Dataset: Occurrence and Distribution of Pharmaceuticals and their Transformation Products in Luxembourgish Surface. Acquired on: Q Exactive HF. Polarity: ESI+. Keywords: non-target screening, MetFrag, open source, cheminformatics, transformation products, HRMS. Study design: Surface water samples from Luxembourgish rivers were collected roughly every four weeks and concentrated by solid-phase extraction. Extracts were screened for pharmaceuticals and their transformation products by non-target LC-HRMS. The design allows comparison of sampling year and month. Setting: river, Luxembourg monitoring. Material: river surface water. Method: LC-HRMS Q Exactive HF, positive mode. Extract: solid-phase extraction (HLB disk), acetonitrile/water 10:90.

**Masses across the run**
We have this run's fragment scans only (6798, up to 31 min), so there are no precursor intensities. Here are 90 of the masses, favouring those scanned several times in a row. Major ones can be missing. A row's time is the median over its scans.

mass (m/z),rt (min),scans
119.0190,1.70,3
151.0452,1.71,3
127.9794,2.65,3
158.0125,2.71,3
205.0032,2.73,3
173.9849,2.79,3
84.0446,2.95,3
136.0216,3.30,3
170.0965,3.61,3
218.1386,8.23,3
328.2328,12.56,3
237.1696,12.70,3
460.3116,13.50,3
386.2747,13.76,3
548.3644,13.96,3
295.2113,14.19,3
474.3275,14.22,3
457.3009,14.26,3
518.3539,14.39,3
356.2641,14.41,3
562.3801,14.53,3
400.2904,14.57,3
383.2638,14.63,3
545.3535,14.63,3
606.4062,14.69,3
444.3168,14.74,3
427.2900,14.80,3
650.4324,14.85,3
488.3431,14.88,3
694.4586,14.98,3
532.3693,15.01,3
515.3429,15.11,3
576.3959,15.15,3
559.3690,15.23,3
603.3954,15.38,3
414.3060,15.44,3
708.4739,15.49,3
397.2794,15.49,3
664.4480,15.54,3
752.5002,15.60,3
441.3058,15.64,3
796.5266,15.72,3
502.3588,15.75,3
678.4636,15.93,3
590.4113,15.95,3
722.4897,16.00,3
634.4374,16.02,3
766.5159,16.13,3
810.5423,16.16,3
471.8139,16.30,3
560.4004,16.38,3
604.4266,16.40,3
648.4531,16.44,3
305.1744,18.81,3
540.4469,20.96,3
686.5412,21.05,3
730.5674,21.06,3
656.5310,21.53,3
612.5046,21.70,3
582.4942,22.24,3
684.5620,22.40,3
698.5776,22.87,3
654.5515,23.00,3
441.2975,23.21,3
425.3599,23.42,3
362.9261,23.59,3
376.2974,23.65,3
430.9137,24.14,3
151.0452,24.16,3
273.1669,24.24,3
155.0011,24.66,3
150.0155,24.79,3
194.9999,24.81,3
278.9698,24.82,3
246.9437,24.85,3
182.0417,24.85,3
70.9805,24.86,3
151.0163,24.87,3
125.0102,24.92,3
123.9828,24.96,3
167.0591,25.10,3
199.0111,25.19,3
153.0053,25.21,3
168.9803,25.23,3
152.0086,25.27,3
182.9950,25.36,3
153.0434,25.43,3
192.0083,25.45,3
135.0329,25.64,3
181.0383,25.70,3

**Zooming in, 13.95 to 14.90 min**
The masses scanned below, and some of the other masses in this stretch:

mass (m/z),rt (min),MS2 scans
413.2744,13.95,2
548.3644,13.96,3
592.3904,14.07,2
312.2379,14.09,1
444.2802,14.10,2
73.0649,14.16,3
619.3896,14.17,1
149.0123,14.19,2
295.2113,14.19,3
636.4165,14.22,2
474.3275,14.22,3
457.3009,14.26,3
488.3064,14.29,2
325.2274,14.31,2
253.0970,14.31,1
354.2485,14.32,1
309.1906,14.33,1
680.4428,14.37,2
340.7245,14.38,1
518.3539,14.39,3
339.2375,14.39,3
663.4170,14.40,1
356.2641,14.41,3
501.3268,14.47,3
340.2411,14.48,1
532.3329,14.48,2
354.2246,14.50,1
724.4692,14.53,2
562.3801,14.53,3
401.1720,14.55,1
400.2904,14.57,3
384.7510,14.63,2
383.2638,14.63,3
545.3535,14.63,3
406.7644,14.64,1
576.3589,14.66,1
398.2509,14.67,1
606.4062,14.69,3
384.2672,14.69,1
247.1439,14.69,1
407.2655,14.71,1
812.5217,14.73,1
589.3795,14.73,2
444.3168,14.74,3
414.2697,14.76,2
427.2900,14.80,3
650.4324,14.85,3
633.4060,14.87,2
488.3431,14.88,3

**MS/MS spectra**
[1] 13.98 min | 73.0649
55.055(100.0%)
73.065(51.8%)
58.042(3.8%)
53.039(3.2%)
Likely formula C4H8O ([M+H]+, ion C4H9O+). Estimated probability 0.95. Class: Organooxygen compounds.
Peak formulas, by exact mass:
- 73.065: C4H9O+ (precursor)
- 55.055: C4H7+ (loss of H2O)
Ranked candidates for C4H8O [M+H]+:
- Butanone, CCC(C)=O 0.47
- 2-methylpropanal, CC(C)C=O 0.11
- other 0.42

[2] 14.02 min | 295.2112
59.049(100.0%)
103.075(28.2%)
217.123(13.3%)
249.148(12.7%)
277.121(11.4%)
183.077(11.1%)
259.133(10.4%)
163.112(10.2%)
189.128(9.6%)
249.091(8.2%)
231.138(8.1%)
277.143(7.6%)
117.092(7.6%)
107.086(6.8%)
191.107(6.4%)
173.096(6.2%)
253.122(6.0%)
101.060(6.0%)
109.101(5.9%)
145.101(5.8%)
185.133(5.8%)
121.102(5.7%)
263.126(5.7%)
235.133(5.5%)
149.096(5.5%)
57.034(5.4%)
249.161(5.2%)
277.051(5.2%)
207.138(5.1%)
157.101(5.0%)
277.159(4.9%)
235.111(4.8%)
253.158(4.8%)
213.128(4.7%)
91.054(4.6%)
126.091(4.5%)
Likely formula C14H30O6 ([M+H]+, ion C14H31O6+). Estimated probability 0.73.
Peak formulas, by exact mass:
- 207.138: C13H19O2+
- 163.112: C11H15O+
- 157.101: C12H13+
- 149.096: C10H13O+
- 145.101: C11H13+
- 121.102: C9H13+
- 117.092: C6H13O2+ (loss of C8H18O4)
- 109.101: C8H13+
- 107.086: C8H11+
- 103.075: C5H11O2+ (loss of C9H20O4)
- 101.060: C5H9O2+
- 91.054: C7H7+
- 59.049: C3H7O+
- 57.034: C3H5O+

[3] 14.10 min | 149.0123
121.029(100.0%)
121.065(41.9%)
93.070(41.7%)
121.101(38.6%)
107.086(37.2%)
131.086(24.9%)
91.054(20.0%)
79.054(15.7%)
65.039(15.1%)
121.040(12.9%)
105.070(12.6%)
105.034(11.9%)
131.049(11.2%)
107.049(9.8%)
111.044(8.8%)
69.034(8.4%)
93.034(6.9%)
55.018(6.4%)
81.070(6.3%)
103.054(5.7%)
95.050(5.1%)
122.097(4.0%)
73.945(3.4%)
By mass alone: 69.034 C4H5O+, 55.018 C3H3O+. No formula scored well. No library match.

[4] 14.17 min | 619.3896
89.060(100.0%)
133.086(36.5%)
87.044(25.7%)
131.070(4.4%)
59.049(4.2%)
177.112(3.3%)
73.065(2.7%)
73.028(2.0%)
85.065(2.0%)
Ion formula probably C28H59O14+. Estimated probability 0.65.
Peak formulas, by exact mass:
- 133.086: C6H13O3+
- 131.070: C6H11O3+
- 89.060: C4H9O2+
- 87.044: C4H7O2+
- 59.049: C3H7O+

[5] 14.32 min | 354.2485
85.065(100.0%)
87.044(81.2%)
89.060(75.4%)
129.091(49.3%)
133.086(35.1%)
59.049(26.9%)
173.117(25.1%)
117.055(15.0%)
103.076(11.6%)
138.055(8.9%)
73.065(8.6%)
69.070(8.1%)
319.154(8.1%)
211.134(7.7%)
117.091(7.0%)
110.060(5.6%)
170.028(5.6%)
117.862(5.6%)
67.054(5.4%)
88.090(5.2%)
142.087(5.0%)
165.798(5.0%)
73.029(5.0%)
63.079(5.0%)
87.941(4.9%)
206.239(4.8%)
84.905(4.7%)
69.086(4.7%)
Ion formula probably C16H36NO7+. Estimated probability 0.67.
Peak formulas, by exact mass:
- 173.117: C9H17O3+
- 142.087: C7H12NO2+
- 138.055: C7H8NO2+
- 133.086: C6H13O3+
- 129.091: C7H13O2+
- 117.091: C6H13O2+
- 117.055: C5H9O3+
- 110.060: C6H8NO+
- 103.076: C5H11O2+
- 89.060: C4H9O2+
- 87.044: C4H7O2+
- 85.065: C5H9O+
- 73.065: C4H9O+
- 73.029: C3H5O2+
- 69.070: C5H9+
- 67.054: C5H7+
- 59.049: C3H7O+

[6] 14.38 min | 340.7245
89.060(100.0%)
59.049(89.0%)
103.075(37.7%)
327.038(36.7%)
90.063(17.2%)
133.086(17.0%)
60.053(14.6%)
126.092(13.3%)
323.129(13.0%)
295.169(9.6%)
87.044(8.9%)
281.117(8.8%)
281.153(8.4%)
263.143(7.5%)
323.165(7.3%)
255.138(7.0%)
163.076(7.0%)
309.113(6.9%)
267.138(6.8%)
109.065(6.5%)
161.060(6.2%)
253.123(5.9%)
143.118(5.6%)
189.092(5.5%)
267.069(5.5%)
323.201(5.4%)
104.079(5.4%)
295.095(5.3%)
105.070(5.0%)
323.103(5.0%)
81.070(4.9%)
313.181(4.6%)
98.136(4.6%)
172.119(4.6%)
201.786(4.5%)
By mass alone: 133.086 C6H13O3+, 126.092 C7H12NO+, 109.065 C7H9O+, 105.070 C8H9+, 89.060 C4H9O2+, 87.044 C4H7O2+, 59.049 C3H7O+. No formula scored well. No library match.

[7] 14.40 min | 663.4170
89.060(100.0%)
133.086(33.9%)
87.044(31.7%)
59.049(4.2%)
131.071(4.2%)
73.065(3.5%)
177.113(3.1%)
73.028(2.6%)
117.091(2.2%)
Ion formula probably C30H63O15+. Estimated probability 0.85. Class: Organooxygen compounds.
Peak formulas, by exact mass:
- 133.086: C6H13O3+
- 131.071: C6H11O3+
- 89.060: C4H9O2+
- 87.044: C4H7O2+
- 59.049: C3H7O+

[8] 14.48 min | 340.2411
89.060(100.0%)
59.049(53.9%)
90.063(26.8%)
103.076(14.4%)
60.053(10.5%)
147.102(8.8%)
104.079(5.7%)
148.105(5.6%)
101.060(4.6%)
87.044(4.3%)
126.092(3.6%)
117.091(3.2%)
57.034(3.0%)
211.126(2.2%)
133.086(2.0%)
Likely formula C16H34O7 ([M+H]+, ion C16H35O7+). What was isolated is the M+1 isotope of that ion. Estimated probability 0.74.

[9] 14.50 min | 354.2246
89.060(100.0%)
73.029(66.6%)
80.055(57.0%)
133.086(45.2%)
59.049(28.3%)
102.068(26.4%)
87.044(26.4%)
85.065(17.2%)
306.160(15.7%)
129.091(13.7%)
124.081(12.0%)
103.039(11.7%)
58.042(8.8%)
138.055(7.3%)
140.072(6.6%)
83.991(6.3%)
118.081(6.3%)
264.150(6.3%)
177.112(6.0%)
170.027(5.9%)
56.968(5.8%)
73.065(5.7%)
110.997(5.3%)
By mass alone: 133.086 C6H13O3+, 103.039 C4H7O3+, 89.060 C4H9O2+, 87.044 C4H7O2+, 73.029 C3H5O2+, 59.049 C3H7O+. No formula scored well. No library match.

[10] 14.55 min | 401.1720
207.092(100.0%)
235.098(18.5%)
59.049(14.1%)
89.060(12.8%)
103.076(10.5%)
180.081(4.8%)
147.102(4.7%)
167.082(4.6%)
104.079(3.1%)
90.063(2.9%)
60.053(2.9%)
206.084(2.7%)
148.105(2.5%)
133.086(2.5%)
Likely formula C22H20N6O2 ([M+H]+, ion C22H21N6O2+). Estimated probability 0.81.
Peak formulas, by exact mass:
- 235.098: C14H11N4+ (loss of C8H10N2O2)
- 207.092: C14H11N2+ (loss of C8H10N4O2)
- 180.081: C13H10N+
- 167.082: C8H11N2O2+
- 103.076: C5H11O2+
- 59.049: C3H7O+

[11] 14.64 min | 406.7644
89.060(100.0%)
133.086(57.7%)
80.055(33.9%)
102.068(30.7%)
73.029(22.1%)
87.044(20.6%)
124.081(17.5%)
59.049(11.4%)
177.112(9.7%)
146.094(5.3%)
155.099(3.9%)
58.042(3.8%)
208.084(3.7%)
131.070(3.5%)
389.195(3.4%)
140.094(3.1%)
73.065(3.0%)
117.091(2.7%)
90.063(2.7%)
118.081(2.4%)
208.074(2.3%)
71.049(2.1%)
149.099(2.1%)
By mass alone: 133.086 C6H13O3+, 89.060 C4H9O2+, 87.044 C4H7O2+, 73.029 C3H5O2+, 59.049 C3H7O+. No formula scored well. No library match.

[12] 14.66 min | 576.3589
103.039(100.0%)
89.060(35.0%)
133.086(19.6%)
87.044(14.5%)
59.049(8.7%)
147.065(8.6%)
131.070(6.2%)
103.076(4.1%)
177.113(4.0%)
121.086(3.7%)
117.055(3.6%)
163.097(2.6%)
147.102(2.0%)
Likely formula C25H50O13 ([M+NH4]+, ion C25H54NO13+). Estimated probability 0.99.
Peak formulas, by exact mass:
- 147.065: C6H11O4+
- 133.086: C6H13O3+
- 131.070: C6H11O3+
- 103.076: C5H11O2+
- 103.039: C4H7O3+
- 89.060: C4H9O2+
- 87.044: C4H7O2+
- 59.049: C3H7O+

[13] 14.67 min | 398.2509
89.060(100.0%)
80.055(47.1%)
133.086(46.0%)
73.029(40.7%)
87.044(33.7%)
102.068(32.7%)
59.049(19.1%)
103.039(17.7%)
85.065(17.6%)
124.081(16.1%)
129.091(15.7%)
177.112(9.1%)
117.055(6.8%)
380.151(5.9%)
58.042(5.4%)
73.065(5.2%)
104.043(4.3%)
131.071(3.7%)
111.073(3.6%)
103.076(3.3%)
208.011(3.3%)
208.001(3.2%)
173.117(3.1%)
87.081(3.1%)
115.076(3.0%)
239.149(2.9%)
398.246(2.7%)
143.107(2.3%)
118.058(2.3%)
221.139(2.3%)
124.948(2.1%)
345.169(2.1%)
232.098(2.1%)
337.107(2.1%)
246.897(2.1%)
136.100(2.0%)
By mass alone: 129.091 C7H13O2+, 117.055 C5H9O3+, 103.039 C4H7O3+, 89.060 C4H9O2+, 87.044 C4H7O2+, 85.065 C5H9O+, 73.065 C4H9O+, 73.029 C3H5O2+, 59.049 C3H7O+. No formula scored well. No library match.

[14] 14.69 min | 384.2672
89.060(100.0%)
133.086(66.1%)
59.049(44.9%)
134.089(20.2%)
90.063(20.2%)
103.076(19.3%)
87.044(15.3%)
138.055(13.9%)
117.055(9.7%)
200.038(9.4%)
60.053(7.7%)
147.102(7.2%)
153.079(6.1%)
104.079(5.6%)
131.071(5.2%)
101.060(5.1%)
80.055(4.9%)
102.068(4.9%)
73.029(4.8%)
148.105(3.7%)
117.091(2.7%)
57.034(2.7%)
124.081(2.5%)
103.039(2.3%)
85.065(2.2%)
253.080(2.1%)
By mass alone: 131.071 C6H11O3+, 117.055 C5H9O3+, 103.076 C5H11O2+, 101.060 C5H9O2+, 89.060 C4H9O2+, 87.044 C4H7O2+, 59.049 C3H7O+. No formula scored well. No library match.

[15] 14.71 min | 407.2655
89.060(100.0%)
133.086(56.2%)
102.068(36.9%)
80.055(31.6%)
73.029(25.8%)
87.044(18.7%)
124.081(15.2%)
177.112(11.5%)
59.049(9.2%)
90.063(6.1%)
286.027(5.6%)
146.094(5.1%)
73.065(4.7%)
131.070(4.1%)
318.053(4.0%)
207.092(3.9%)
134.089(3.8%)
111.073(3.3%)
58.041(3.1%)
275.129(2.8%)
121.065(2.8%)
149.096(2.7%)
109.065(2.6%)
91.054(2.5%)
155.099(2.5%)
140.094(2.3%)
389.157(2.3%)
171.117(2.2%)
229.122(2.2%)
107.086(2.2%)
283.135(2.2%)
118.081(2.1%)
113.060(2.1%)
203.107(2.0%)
By mass alone: 89.060 C4H9O2+, 87.044 C4H7O2+, 73.029 C3H5O2+, 59.049 C3H7O+. No formula scored well. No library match.

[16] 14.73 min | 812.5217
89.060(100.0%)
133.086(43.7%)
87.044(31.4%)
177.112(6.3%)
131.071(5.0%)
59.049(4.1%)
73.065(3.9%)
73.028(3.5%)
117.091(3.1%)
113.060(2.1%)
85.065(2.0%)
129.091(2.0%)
Likely formula C36H74O18 ([M+NH4]+, ion C36H78NO18+). Estimated probability 0.89.
Peak formulas, by exact mass:
- 177.112: C8H17O4+
- 133.086: C6H13O3+
- 131.071: C6H11O3+
- 89.060: C4H9O2+
- 87.044: C4H7O2+
- 59.049: C3H7O+

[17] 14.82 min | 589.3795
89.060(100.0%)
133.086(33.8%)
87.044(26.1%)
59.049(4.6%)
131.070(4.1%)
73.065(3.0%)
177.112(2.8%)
The ion is C27H57O13+. Estimated probability 0.91.
Peak formulas, by exact mass:
- 133.086: C6H13O3+
- 131.070: C6H11O3+
- 89.060: C4H9O2+
- 87.044: C4H7O2+
- 59.049: C3H7O+

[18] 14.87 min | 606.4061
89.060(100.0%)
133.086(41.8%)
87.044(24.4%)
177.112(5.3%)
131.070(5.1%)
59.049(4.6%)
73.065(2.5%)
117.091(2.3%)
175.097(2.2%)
Likely formula C27H56O13 ([M+NH4]+, ion C27H60NO13+). Estimated probability 0.98.
Peak formulas, by exact mass:
- 177.112: C8H17O4+
- 133.086: C6H13O3+
- 131.070: C6H11O3+
- 89.060: C4H9O2+
- 87.044: C4H7O2+
- 59.049: C3H7O+

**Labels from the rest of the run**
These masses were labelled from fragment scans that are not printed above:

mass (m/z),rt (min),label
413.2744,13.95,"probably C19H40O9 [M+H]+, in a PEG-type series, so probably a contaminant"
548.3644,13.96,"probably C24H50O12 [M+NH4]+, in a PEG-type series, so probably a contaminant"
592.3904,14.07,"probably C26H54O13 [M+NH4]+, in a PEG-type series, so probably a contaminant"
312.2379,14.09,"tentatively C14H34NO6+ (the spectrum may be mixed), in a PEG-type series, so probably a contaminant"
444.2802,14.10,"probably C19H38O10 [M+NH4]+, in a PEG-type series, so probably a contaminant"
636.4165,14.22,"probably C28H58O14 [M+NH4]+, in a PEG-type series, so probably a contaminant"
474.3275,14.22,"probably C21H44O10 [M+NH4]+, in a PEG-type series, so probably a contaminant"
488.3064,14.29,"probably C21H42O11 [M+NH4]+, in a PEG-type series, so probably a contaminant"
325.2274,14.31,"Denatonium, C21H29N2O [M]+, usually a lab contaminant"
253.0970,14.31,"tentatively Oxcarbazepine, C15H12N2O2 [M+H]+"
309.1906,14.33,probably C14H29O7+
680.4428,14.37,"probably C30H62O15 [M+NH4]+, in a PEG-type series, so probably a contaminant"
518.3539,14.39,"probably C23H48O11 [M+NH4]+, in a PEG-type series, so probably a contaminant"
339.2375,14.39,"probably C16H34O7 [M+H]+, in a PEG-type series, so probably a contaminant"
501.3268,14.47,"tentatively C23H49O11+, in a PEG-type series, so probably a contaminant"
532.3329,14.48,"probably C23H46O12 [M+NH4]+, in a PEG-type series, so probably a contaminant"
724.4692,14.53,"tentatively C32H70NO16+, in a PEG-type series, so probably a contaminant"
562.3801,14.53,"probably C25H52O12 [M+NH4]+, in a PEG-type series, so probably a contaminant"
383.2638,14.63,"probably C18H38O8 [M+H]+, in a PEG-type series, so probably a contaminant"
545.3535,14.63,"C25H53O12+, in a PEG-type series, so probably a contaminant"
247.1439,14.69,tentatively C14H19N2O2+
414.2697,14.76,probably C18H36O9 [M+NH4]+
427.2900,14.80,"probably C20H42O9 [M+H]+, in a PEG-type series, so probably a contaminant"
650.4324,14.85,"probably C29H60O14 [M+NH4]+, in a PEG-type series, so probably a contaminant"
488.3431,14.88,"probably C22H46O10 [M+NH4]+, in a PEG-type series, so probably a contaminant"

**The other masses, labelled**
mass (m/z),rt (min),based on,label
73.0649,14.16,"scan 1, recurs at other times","probably C4H8O [M+H]+ (perhaps background, or a peak's tail)"
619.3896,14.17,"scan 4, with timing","probably [M+H]+ of the molecule that gives 636.4165 (C28H58O14), in a PEG-type series, so probably a contaminant"
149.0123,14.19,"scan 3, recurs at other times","not assigned (perhaps background, or a peak's tail)"
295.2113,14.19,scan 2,"probably C14H30O6 [M+H]+, in a PEG-type series, so probably a contaminant"
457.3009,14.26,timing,"probably [M+H]+ of the molecule that gives 474.3275 (C21H44O10), in a PEG-type series, so probably a contaminant"
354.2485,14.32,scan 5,tentatively C16H36NO7+
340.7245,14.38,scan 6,not assigned
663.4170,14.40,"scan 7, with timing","probably [M+H]+ of the molecule that gives 680.4428 (C30H62O15), in a PEG-type series, so probably a contaminant"
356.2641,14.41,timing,"probably [M+NH4]+ of the molecule that gives 339.2375 (C16H34O7), in a PEG-type series, so probably a contaminant"
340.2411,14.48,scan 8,perhaps an isotope peak of C16H35O7+
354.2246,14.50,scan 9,not assigned
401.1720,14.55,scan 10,probably C22H20N6O2 [M+H]+
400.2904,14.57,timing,"probably [M+NH4]+ of the molecule that gives 383.2638 (C18H38O8), in a PEG-type series, so probably a contaminant"
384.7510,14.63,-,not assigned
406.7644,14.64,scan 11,not assigned
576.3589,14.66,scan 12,"probably C25H50O13 [M+NH4]+, in a PEG-type series, so probably a contaminant"
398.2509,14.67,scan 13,not assigned
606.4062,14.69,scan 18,"probably C27H56O13 [M+NH4]+, in a PEG-type series, so probably a contaminant"
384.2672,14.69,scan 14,not assigned
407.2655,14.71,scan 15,not assigned
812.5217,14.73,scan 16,"probably C36H74O18 [M+NH4]+, in a PEG-type series, so probably a contaminant"
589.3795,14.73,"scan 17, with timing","probably [M+H]+ of the molecule that gives 606.4062 (C27H56O13), in a PEG-type series, so probably a contaminant"
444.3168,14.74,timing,"probably [M+NH4]+ of the molecule that gives 427.2900 (C20H42O9), in a PEG-type series, so probably a contaminant"
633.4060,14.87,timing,"probably [M+H]+ of the molecule that gives 650.4324 (C29H60O14), in a PEG-type series, so probably a contaminant"

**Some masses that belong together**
- At 14.22 min, 2 masses probably come from one molecule, C28H58O14, in a PEG-type series, so probably a contaminant: 636.4165 [M+NH4]+ and 619.3896 [M+H]+.
- At 14.22 min, 2 masses probably come from one molecule, C21H44O10, in a PEG-type series, so probably a contaminant: 474.3275 [M+NH4]+ and 457.3009 [M+H]+.
- At 14.37 min, 2 masses probably come from one molecule, C30H62O15, in a PEG-type series, so probably a contaminant: 680.4428 [M+NH4]+ and 663.4170 [M+H]+.
- At 14.39 min, 2 masses probably come from one molecule, C16H34O7, in a PEG-type series, so probably a contaminant: 339.2375 [M+H]+ and 356.2641 [M+NH4]+.
- At 14.63 min, 2 masses probably come from one molecule, C18H38O8, in a PEG-type series, so probably a contaminant: 383.2638 [M+H]+ and 400.2904 [M+NH4]+.
- At 14.69 min, 2 masses probably come from one molecule, C27H56O13, in a PEG-type series, so probably a contaminant: 606.4062 [M+NH4]+ and 589.3795 [M+H]+.
- At 14.80 min, 2 masses probably come from one molecule, C20H42O9, in a PEG-type series, so probably a contaminant: 427.2900 [M+H]+ and 444.3168 [M+NH4]+.
- At 14.85 min, 2 masses probably come from one molecule, C29H60O14, in a PEG-type series, so probably a contaminant: 650.4324 [M+NH4]+ and 633.4060 [M+H]+.